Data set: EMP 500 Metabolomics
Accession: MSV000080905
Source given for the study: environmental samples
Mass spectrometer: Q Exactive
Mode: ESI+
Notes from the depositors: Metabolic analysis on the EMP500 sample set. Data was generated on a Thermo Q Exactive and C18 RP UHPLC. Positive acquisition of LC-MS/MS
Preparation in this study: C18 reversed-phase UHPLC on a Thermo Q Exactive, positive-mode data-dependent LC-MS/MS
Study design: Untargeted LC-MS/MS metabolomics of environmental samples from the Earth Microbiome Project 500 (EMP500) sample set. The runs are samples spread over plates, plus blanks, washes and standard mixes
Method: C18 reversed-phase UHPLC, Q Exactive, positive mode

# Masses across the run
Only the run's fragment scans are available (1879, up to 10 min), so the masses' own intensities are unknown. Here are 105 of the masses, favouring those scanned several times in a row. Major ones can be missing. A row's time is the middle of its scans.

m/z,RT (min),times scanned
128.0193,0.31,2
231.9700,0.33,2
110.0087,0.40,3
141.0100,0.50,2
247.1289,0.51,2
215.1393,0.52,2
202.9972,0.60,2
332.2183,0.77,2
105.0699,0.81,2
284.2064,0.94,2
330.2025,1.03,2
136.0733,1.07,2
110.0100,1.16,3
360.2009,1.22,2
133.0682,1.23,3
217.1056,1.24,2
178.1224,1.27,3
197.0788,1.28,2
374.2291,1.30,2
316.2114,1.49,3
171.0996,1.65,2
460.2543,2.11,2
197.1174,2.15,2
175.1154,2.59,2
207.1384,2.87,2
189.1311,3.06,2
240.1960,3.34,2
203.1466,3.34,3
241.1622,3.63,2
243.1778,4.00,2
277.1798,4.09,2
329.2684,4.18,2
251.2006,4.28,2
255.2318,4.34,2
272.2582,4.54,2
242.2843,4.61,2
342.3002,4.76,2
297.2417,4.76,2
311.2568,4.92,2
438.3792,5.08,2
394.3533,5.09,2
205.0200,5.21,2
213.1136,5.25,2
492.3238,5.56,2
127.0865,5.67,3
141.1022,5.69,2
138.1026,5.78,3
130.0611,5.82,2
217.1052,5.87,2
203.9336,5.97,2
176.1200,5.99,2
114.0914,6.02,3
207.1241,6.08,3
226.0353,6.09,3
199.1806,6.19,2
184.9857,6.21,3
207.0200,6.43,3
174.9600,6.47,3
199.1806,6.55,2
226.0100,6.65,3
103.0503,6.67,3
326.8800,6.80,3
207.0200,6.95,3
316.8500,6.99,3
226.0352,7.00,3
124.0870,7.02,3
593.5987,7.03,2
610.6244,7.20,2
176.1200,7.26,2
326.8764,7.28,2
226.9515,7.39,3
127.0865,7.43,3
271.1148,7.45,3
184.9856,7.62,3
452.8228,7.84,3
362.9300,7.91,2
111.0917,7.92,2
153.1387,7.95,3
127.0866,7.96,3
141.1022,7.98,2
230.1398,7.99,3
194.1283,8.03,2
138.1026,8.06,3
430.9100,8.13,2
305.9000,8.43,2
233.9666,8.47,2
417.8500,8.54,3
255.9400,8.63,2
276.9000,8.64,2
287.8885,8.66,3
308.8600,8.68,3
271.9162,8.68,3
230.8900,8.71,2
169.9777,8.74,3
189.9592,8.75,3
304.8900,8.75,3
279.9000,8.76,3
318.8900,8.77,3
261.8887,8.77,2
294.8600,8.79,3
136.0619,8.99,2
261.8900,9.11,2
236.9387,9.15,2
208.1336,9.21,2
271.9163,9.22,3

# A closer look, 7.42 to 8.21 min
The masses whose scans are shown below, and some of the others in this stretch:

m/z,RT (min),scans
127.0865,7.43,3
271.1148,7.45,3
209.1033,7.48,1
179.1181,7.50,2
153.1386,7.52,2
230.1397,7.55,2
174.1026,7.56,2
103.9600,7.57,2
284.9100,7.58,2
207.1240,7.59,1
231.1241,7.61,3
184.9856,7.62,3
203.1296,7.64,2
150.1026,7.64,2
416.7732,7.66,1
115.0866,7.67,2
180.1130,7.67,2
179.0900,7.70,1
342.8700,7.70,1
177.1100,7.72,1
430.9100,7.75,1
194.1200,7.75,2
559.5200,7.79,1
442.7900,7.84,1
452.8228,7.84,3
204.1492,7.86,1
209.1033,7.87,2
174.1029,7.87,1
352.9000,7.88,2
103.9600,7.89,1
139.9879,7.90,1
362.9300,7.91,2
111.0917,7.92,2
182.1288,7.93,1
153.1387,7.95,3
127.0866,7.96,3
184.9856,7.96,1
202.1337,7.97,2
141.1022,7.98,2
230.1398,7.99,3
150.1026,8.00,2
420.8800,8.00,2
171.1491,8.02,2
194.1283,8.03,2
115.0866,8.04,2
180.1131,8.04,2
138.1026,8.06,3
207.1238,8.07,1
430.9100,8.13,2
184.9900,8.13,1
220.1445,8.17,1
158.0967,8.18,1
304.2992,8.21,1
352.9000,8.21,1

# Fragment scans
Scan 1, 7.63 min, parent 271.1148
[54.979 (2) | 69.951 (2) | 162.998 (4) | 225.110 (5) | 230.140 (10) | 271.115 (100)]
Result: Likely inorganic or metal-containing ion. A better scan would help confirm this.

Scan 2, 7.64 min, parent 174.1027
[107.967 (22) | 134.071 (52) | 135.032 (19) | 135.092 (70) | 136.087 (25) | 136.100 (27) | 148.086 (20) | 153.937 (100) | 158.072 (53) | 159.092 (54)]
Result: Tentative composition C10H12N3+. This spectrum alone may not be enough to confirm it.

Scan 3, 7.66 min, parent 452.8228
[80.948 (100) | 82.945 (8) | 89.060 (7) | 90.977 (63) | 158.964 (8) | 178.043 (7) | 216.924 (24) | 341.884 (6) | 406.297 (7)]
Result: Likely inorganic or metal-containing ion.

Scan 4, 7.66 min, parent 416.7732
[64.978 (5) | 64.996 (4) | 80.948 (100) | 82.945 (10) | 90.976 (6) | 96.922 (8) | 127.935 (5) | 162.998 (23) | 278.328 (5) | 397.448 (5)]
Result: Likely inorganic or metal-containing ion.

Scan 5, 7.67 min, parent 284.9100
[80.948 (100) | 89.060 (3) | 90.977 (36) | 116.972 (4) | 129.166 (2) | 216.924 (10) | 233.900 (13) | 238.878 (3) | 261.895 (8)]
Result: Likely inorganic or metal-containing ion.

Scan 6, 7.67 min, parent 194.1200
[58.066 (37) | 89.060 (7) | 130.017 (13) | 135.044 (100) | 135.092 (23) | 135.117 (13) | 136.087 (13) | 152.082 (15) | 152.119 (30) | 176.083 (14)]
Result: Small ions: 89.060 C4H9O2+, 58.066 C3H8N+.

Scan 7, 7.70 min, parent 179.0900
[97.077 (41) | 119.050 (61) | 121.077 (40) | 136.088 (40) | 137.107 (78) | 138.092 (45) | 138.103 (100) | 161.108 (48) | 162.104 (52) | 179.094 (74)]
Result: Small ions: 97.077 C5H9N2+.

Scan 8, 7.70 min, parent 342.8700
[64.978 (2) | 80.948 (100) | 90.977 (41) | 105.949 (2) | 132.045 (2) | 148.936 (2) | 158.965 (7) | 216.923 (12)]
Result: Likely inorganic or metal-containing ion.

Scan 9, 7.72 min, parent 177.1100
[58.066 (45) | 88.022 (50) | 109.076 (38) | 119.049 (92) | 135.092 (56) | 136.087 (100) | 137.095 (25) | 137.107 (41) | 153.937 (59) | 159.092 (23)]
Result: Small ions: 109.076 C6H9N2+, 58.066 C3H8N+.

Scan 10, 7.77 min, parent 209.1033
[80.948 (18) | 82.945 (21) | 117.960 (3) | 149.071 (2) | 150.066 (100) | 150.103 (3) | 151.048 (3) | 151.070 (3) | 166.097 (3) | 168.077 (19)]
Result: Tentative composition C9H13N4O2+. This spectrum alone may not be enough to confirm it.
Fragment ions:
  168.077: C7H10N3O2+ (loss of C2H3N)
  150.066: C7H8N3O+ (loss of C2H5NO)
Chance of each structure for C9H12N4O2 [M+H]+:
  2-(2-cyanoethylamino)-3-(1H-imidazol-5-yl)propanoic acid, N#CCCNC(Cc1cnc[nH]1)C(=O)O (18%)
  none of these (82%)

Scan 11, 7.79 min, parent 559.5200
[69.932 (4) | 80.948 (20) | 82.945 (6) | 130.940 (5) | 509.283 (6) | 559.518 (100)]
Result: Likely inorganic or metal-containing ion.

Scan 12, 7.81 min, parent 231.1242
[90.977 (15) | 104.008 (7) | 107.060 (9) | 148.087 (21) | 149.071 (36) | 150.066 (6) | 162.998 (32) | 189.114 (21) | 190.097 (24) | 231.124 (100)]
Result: Composition C12H15N4O+; not identified further. A better scan would help confirm this.
Fragment ions:
  231.124: C12H15N4O+ precursor
  190.097: C10H12N3O+ (loss of C2H3N)
  189.114: C10H13N4+ (loss of C2H2O)
  150.066: C7H8N3O+ (loss of C5H7N)
  149.071: C8H9N2O+ (loss of C4H6N2)
  148.087: C8H10N3+ (loss of C4H5NO)
  107.060: C6H7N2+ (loss of C6H8N2O)

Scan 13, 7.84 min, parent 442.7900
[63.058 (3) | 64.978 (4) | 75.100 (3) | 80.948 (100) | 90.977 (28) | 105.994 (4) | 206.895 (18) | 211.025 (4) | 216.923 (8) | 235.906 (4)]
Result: Likely inorganic or metal-containing ion.

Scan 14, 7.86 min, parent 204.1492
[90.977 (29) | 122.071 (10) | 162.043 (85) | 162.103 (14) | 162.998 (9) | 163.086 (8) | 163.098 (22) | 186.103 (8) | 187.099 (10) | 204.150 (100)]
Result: Losses from the precursor: C3H6 to 162.103. Small ions: 122.071 C6H8N3+.

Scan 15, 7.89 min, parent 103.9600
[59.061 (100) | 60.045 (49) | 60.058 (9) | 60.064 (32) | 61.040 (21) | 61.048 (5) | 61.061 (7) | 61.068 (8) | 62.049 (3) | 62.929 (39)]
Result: No annotation.

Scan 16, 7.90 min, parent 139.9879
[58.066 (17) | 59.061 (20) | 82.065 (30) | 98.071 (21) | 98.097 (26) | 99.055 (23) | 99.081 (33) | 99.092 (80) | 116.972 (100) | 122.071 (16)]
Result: No confident match or formula.

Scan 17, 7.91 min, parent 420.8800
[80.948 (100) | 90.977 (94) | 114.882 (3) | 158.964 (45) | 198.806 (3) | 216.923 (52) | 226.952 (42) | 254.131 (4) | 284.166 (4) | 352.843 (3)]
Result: Likely inorganic or metal-containing ion.

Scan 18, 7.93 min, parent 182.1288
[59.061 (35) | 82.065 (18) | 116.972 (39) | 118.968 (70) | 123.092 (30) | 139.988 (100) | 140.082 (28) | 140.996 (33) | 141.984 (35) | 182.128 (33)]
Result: Composition C9H16N3O+; not identified further. Another ion of the same compound would help confirm this. Some main peaks are unassigned, so the spectrum may be mixed.

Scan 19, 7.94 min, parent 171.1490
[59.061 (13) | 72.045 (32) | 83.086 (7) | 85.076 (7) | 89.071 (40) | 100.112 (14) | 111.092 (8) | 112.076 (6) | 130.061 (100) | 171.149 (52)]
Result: C9H19N2O+; most likely C9H18N2O as [M+H]+. No structure assigned.

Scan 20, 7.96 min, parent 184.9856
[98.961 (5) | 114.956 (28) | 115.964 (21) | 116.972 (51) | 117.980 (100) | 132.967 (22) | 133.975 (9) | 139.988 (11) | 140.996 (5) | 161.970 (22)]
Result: Likely inorganic or metal-containing ion.

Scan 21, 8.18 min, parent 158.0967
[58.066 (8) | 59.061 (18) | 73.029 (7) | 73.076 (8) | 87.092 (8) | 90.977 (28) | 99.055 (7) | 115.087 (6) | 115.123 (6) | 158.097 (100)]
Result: No confident match or formula.

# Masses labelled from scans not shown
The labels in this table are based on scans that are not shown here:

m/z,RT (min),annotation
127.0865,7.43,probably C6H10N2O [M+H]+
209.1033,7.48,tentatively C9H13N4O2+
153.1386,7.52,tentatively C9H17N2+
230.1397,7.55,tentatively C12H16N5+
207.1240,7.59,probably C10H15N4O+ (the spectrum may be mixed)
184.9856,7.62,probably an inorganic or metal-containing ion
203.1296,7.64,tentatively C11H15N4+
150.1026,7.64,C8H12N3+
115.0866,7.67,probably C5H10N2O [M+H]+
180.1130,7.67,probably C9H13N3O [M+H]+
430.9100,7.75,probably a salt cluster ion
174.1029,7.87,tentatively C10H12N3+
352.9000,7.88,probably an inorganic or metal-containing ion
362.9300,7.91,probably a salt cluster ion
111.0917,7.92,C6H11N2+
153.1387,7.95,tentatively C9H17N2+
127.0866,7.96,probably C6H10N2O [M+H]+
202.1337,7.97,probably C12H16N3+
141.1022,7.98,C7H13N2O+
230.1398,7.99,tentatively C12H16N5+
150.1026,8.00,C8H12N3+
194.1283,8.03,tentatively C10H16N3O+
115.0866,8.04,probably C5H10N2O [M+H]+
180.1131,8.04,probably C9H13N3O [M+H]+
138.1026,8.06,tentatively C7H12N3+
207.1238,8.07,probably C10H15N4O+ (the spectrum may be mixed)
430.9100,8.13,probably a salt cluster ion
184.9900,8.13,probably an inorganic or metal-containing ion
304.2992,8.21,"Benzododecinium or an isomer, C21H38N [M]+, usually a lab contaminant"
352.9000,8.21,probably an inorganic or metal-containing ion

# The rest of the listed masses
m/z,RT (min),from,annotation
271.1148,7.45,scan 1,probably an inorganic or metal-containing ion
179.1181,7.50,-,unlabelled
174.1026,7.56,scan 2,tentatively C10H12N3+
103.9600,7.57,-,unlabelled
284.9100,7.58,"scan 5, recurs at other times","probably an inorganic or metal-containing ion (perhaps background, or a peak's tail)"
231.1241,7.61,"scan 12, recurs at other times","probably C12H15N4O+ (perhaps background, or a peak's tail)"
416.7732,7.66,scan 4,probably an inorganic or metal-containing ion
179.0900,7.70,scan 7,unlabelled
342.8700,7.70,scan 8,probably an inorganic or metal-containing ion
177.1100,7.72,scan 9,unlabelled
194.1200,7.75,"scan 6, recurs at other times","unlabelled (perhaps background, or a peak's tail)"
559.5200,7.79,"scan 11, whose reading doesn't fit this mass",unlabelled
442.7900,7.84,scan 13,probably an inorganic or metal-containing ion
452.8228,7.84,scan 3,probably an inorganic or metal-containing ion
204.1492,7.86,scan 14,unlabelled
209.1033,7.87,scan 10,tentatively C9H13N4O2+
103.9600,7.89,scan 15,unlabelled
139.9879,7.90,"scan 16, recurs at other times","unlabelled (perhaps background, or a peak's tail)"
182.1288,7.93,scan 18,probably C9H16N3O+ (the spectrum may be mixed)
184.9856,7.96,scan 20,probably an inorganic or metal-containing ion
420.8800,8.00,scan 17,probably an inorganic or metal-containing ion
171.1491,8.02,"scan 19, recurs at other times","probably C9H18N2O [M+H]+ (perhaps background, or a peak's tail)"
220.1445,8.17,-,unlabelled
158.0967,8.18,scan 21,unlabelled